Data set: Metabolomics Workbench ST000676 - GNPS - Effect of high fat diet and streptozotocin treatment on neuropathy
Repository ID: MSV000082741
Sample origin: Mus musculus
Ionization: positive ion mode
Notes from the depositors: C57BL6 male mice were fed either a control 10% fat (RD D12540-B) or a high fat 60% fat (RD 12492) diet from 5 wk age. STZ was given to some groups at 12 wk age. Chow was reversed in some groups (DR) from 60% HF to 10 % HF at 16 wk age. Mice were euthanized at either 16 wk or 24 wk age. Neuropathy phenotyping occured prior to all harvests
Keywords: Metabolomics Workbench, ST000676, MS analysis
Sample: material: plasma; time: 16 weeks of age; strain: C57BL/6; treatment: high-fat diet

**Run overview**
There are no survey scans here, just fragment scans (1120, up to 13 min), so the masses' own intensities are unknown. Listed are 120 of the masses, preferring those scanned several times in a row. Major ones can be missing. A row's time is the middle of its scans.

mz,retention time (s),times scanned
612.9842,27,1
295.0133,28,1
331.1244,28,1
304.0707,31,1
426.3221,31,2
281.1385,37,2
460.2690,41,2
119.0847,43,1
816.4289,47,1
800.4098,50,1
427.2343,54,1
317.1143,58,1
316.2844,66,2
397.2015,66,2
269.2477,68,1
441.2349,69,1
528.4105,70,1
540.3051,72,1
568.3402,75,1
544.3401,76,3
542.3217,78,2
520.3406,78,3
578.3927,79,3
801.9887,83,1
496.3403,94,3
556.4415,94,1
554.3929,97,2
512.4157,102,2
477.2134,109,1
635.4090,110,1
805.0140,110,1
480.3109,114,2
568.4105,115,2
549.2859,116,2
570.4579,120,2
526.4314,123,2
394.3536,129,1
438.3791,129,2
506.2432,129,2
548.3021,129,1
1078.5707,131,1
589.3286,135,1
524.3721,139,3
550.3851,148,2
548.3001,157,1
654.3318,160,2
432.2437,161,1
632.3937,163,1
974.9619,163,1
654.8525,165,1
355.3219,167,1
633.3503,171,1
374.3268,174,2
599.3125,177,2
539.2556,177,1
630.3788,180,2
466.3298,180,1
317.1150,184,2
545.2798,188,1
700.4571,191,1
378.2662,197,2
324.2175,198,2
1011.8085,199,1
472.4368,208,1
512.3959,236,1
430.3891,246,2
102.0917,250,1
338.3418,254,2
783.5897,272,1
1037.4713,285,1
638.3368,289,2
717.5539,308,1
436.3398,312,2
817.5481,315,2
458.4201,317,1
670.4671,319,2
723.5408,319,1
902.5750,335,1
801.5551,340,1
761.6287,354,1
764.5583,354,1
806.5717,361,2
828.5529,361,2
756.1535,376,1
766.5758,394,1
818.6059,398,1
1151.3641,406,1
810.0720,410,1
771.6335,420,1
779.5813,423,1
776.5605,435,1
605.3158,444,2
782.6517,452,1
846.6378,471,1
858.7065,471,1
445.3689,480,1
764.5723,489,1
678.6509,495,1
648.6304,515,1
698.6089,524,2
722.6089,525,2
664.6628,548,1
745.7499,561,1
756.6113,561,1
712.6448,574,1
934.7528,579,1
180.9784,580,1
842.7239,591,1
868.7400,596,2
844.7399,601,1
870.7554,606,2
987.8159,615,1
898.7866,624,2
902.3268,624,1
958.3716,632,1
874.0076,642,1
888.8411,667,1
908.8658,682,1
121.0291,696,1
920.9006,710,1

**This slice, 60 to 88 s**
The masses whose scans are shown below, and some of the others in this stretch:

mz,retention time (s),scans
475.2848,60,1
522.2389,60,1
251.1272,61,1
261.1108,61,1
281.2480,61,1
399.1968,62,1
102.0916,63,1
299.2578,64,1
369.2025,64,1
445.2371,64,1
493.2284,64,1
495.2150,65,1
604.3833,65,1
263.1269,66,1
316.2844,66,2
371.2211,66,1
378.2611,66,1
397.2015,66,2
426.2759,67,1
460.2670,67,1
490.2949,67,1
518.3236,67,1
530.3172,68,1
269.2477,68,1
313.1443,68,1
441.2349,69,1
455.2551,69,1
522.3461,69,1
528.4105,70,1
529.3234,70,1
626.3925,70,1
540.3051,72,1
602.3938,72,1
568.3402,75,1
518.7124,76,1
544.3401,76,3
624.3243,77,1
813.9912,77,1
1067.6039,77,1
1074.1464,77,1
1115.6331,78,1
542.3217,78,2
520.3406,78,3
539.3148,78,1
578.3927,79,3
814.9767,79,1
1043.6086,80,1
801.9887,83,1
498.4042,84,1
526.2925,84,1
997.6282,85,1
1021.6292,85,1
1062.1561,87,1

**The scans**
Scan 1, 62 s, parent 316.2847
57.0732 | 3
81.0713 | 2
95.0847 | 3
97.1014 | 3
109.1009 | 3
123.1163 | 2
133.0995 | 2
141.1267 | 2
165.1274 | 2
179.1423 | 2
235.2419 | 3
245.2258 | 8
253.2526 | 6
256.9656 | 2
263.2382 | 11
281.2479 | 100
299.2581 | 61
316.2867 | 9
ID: Composition C18H38NO3+; not identified further. Likely class: Fatty Acyls.
Peak assignments: 245.2258 C18H29+ | 253.2526 C17H33O+ loss of CH5NO2 | 263.2382 C18H31O+ loss of 2 H2O + NH3 | 281.2479 C18H33O2+ loss of H2O + NH3 | 299.2581 C18H35O3+ loss of NH3 | 316.2867 C18H38NO3+ precursor

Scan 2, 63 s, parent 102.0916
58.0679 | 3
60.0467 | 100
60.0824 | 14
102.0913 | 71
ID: Best ion formula, uncertain: C5H12NO+.

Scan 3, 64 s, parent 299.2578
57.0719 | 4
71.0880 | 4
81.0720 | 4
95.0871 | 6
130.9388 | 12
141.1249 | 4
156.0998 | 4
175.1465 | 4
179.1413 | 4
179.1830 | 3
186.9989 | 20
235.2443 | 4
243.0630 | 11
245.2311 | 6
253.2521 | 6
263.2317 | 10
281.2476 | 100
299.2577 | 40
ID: Likely formula C18H34O3 ([M+H]+, ion C18H35O3+). This scan alone may not settle the call.
Candidates for C18H34O3 [M+H]+, with the chance of each: 10-Oxooctadecanoic acid, CCCCCCCCC(=O)CCCCCCCCC(=O)O 12% | 12-Oxooctadecanoic acid, CCCCCCC(=O)CCCCCCCCCCC(=O)O 6% | 4-Oxooctadecanoic acid, CCCCCCCCCCCCCCC(=O)CCC(=O)O 3% | not listed 79%
Peak assignments: 253.2521 C17H33O+ loss of CH2O2 | 281.2476 C18H33O2+ loss of H2O | 299.2577 C18H35O3+ precursor

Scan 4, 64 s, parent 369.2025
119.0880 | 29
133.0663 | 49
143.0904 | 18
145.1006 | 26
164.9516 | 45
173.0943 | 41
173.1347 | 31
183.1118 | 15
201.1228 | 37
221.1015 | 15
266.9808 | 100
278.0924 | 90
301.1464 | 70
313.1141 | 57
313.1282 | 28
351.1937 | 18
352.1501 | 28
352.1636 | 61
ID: Best ion formula, uncertain: C21H30NaO4+. This scan alone may not settle the call.

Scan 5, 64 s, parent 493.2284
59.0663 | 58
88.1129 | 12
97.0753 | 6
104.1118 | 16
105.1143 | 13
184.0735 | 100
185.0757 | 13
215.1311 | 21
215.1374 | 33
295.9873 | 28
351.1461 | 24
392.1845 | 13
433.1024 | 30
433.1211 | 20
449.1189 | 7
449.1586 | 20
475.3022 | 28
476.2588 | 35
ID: Low-mass fragments fit 105.1143 C3H13N4+, 88.1129 C5H14N+.

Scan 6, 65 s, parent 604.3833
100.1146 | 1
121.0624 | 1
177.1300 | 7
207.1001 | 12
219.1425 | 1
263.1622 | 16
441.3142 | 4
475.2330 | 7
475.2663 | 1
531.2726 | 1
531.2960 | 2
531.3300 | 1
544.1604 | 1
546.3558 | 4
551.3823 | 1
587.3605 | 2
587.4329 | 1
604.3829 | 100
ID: Composition C34H54NO8+; not identified further. Likely class: Benzene and substituted derivatives.
Peak assignments: 207.1001 C12H15O3+ | 441.3142 C32H41O+ | 475.2330 C26H35O8+ | 475.2663 C27H39O7+ | 531.2960 C30H43O8+ loss of C4H11N | 531.3300 C31H47O7+ loss of C3H7NO | 546.3558 C32H50O7+• | 587.3605 C34H51O8+ loss of NH3 | 604.3829 C34H54NO8+ precursor

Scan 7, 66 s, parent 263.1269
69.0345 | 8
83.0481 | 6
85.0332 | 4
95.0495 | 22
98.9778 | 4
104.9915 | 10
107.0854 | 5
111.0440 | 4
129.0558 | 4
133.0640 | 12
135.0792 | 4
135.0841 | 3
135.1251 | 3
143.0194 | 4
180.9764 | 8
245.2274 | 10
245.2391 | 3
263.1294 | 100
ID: Composition C15H19O4+; not identified further. This scan alone may not settle the call.

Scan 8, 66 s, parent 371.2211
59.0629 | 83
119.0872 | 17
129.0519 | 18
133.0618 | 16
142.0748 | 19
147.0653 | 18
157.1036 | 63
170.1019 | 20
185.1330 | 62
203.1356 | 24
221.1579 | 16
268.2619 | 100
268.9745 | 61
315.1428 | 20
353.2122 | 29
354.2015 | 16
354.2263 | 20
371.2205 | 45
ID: Best ion formula, uncertain: C21H32NaO4+. This ion alone may not settle the call.

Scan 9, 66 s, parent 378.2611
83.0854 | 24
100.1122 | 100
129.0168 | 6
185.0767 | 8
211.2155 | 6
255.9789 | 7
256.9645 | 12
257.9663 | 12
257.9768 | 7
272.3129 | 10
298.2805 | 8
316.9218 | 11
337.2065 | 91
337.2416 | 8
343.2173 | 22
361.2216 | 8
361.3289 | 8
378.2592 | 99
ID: Low-mass fragments fit 100.1122 C6H14N+, 83.0854 C6H11+.

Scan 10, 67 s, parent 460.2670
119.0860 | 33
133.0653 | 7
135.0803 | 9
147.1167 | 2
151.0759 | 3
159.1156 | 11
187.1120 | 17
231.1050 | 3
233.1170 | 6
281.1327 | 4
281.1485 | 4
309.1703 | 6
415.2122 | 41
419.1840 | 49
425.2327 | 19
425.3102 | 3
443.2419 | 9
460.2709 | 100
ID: Best ion formula, uncertain: C26H38NO6+. This scan alone may not settle the call.
Peak assignments: 119.0860 C9H11+ | 133.0653 C9H9O+ | 135.0803 C9H11O+ | 147.1167 C11H15+ | 151.0759 C9H11O2+ | 187.1120 C13H15O+ | 233.1170 C14H17O3+ | 309.1703 C17H25O5+ | 415.2122 C24H31O6+ loss of C2H7N | 425.2327 C26H33O5+ loss of H2O + NH3 | 443.2419 C26H35O6+ loss of NH3 | 460.2709 C26H38NO6+ precursor

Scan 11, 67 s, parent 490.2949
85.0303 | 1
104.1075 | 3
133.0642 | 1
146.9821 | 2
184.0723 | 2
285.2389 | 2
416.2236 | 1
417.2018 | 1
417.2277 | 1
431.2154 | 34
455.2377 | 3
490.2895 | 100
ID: A weak lead: LPC 14:0, C22H46NO7P, [M+Na]+.
Peak assignments: 104.1075 C5H14NO+ | 146.9821 C2H5NaO4P+ | 431.2154 C19H37NaO7P+ loss of C3H9N | 490.2895 C22H46NNaO7P+ precursor

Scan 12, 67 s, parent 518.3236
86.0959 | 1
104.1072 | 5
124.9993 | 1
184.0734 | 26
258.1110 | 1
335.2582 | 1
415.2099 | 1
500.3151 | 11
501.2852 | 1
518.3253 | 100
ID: Fragments are those of a lysophosphatidylcholine. Mass fits LPC 18:3, C26H48NO7P, as [M+H]+.
Peak assignments: 104.1072 C5H14NO+ | 124.9993 C2H6O4P+ | 184.0734 C5H15NO4P+ | 500.3151 C26H47NO6P+ loss of H2O | 518.3253 C26H49NO7P+ precursor

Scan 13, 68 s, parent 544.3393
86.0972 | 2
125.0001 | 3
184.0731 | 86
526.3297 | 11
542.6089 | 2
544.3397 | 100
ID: A weak lead: LPC 20:4, C28H50NO7P, [M+H]+.
Peak assignments: 184.0731 C5H15NO4P+ | 526.3297 C28H49NO6P+ loss of H2O | 544.3397 C28H51NO7P+ precursor

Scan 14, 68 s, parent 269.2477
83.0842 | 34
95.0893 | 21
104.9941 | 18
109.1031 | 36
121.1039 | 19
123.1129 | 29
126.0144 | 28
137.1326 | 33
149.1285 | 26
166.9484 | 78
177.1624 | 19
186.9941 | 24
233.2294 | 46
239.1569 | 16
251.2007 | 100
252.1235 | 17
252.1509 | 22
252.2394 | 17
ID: Low-mass fragments fit 137.1326 C10H17+.

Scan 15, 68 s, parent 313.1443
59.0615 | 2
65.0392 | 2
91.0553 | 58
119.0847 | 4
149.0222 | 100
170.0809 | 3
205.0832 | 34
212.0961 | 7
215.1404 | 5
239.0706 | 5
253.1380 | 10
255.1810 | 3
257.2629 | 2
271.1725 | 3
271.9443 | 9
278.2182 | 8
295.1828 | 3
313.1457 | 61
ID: Best ion formula, uncertain: C19H21O4+. The call may need more than this one scan.
Candidates for C19H20O4 [M+H]+, with the chance of each: Benzyl butyl phthalate, CCCCOC(=O)c1ccccc1C(=O)OCc1ccccc1 56% | not listed 44%
Peak assignments: 91.0553 C7H7+ | 149.0222 C8H5O3+ | 239.0706 C15H11O3+ loss of C4H10O | 313.1457 C19H21O4+ precursor

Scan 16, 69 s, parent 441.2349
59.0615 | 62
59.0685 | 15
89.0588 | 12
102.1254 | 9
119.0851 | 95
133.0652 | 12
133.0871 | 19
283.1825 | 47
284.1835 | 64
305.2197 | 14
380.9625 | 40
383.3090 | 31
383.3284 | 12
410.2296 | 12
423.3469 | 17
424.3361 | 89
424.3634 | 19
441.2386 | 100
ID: Low-mass fragments fit 119.0851 C9H11+, 89.0588 C4H9O2+, 59.0615 C2H7N2+.

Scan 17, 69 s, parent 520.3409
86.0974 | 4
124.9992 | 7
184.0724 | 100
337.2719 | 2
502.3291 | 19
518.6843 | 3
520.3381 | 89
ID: Composition C26H51NO7P+; not identified further. Likely class: Glycerophospholipids.
Peak assignments: 124.9992 C2H6O4P+ | 184.0724 C5H15NO4P+ | 502.3291 C26H49NO6P+ loss of H2O | 520.3381 C26H51NO7P+ precursor

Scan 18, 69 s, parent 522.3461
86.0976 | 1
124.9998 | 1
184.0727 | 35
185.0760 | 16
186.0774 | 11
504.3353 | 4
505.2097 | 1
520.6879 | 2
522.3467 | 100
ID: Probably LPC 18:2, C26H50NO7P, as [M+H]+. What was isolated is the M+2 isotope of that ion.

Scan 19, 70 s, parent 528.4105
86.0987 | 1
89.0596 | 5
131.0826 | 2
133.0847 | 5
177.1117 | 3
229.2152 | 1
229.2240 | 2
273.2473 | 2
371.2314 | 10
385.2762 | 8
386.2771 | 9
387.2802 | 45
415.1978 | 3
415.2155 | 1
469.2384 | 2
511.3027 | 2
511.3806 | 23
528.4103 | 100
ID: Composition C26H58NO9+; not identified further. This scan alone may not settle the call.

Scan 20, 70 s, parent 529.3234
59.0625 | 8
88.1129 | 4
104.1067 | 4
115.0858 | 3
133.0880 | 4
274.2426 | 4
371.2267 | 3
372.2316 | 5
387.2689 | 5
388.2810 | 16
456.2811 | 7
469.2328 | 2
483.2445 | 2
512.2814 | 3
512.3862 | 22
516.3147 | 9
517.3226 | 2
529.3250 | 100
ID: Low-mass fragments fit 115.0858 C5H11N2O+, 104.1067 C5H14NO+, 88.1129 C5H14N+. Often a marker: 104.1067 (choline); isomers are possible.

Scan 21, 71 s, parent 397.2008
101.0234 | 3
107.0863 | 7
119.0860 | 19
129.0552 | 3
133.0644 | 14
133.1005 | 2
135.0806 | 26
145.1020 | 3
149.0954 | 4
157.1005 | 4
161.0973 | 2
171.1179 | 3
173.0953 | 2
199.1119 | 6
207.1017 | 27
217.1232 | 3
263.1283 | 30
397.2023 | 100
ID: Best ion formula, uncertain: C24H29O5+.
Candidates for C24H30O6 [M+H-H2O]+, with the chance of each: Dimethyldibenzylidene sorbitol, Cc1ccc(C2OC3COC(c4ccc(C)c(C)c4)OC3C(C(O)CO)O2)cc1C 10% | Cc1cc(C)cc(C2OC3COC(c4cc(C)cc(C)c4)OC3C(C(O)CO)O2)c1 3% | not listed 87%
Peak assignments: 101.0234 C4H5O3+ | 107.0863 C8H11+ | 119.0860 C9H11+ | 129.0552 C6H9O3+ | 133.0644 C9H9O+ | 133.1005 C10H13+ | 135.0806 C9H11O+ | 145.1020 C11H13+ | 149.0954 C10H13O+ | 157.1005 C12H13+ | 171.1179 C13H15+ | 173.0953 C12H13O+ | 199.1119 C14H15O+ | 207.1017 C12H15O3+ | 217.1232 C14H17O2+ | 263.1283 C15H19O4+ | 397.2023 C24H29O5+ precursor

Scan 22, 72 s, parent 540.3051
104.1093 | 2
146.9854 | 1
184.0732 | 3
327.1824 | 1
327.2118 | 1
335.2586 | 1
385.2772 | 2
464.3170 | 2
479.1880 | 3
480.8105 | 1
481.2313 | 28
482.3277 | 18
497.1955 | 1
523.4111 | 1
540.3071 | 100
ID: Comes out with scan 12, and together they fit one molecule, C26H48NO7P, as [M+H]+ there and [M+Na]+ here. A weak lead: LPC 18:3, C26H48NO7P, [M+Na]+. The call may need more than this one scan.
Peak assignments: 481.2313 C23H39NaO7P+ loss of C3H9N | 540.3071 C26H48NNaO7P+ precursor

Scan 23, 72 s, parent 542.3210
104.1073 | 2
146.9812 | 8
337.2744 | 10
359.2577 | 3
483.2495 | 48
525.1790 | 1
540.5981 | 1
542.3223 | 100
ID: Likely formula C26H50NO7P ([M+Na]+, ion C26H50NNaO7P+).
Peak assignments: 104.1073 C5H14NO+ | 146.9812 C2H5NaO4P+ | 337.2744 C21H37O3+ | 483.2495 C23H41NaO7P+ loss of C3H9N | 542.3223 C26H50NNaO7P+ precursor

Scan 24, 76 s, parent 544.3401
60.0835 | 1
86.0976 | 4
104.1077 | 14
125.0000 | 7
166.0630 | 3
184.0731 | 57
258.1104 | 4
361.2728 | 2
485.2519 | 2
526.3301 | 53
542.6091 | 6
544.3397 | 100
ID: [M+H]+ of LPC 20:4, C28H50NO7P (rule-based lipid annotation).
Peak assignments: 104.1077 C5H14NO+ | 125.0000 C2H6O4P+ | 166.0630 C5H13NO3P+ | 184.0731 C5H15NO4P+ | 258.1104 C8H21NO6P+ | 526.3301 C28H49NO6P+ loss of H2O | 544.3397 C28H51NO7P+ precursor

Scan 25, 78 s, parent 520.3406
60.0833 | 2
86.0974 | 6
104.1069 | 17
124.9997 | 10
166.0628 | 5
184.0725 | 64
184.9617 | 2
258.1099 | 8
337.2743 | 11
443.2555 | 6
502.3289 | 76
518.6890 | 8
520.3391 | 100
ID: Elutes with scan 23, and together they fit one molecule, C26H50NO7P, as [M+Na]+ there and [M+H]+ here. Lipid: LPC 18:2 (C26H50NO7P, [M+H]+).
Peak assignments: 86.0974 C5H12N+ | 104.1069 C5H14NO+ | 124.9997 C2H6O4P+ | 166.0628 C5H13NO3P+ | 184.0725 C5H15NO4P+ | 258.1099 C8H21NO6P+ | 337.2743 C21H37O3+ | 443.2555 C23H40O6P+ | 502.3289 C26H49NO6P+ loss of H2O | 520.3391 C26H51NO7P+ precursor

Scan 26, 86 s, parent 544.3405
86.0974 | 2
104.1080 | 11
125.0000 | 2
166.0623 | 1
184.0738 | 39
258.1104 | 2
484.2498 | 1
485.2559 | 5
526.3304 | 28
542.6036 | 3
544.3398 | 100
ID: Level 3: LPC 20:4 | C28H50NO7P | [M+H]+.
Peak assignments: 86.0974 C5H12N+ | 104.1080 C5H14NO+ | 125.0000 C2H6O4P+ | 184.0738 C5H15NO4P+ | 258.1104 C8H21NO6P+ | 526.3304 C28H49NO6P+ loss of H2O | 544.3398 C28H51NO7P+ precursor

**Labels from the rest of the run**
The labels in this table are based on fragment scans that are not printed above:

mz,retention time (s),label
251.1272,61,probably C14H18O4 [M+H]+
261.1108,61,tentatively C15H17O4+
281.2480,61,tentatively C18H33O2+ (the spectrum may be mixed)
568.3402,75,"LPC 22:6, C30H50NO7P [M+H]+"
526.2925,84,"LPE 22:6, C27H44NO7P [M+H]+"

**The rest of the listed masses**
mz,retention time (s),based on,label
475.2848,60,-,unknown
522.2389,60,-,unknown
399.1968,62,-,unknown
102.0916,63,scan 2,tentatively C5H12NO+
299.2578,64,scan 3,probably C18H34O3 [M+H]+
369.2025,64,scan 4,tentatively C21H30NaO4+
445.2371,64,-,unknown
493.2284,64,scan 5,unknown
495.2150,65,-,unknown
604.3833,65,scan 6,C34H54NO8+
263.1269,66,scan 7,probably C15H19O4+
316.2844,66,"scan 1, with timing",probably [M+NH4]+ of the molecule that gives 299.2578 (C18H34O3)
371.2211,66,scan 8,tentatively C21H32NaO4+
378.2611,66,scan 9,unknown
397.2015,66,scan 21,tentatively C24H29O5+
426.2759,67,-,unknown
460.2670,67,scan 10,tentatively C26H38NO6+
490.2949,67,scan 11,"tentatively LPC 14:0, C22H46NO7P [M+Na]+"
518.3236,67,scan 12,"LPC 18:3, C26H48NO7P [M+H]+"
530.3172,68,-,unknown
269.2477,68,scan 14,unknown
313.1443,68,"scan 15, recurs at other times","tentatively C19H21O4+ (perhaps background, or a peak's tail)"
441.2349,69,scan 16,unknown
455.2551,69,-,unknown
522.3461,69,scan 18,perhaps an isotope peak of C26H51NO7P+
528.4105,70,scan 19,probably C26H58NO9+
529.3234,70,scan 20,unknown
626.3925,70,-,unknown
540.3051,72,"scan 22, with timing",probably [M+Na]+ of the molecule that gives 518.3236 (LPC 18:3)
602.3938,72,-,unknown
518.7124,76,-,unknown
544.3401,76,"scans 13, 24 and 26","LPC 20:4, C28H50NO7P [M+H]+"
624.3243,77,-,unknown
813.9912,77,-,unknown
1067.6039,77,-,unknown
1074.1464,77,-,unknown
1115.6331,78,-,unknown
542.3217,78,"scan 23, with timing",probably [M+Na]+ of the molecule that gives 520.3406 (LPC 18:2)
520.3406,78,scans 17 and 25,"LPC 18:2, C26H50NO7P [M+H]+"
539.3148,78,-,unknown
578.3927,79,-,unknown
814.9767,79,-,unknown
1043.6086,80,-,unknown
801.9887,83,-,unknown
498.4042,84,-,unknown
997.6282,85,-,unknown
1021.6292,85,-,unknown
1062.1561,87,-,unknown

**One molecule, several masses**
- At 64 s, 2 masses probably come from one molecule, C18H34O3: 299.2578 [M+H]+ and 316.2844 [M+NH4]+.
- At 67 s, 2 masses probably come from one molecule, LPC 18:3 (C26H48NO7P): 518.3236 [M+H]+ and 540.3051 [M+Na]+.
- At 78 s, 2 masses probably come from one molecule, LPC 18:2 (C26H50NO7P): 520.3406 [M+H]+ and 542.3217 [M+Na]+.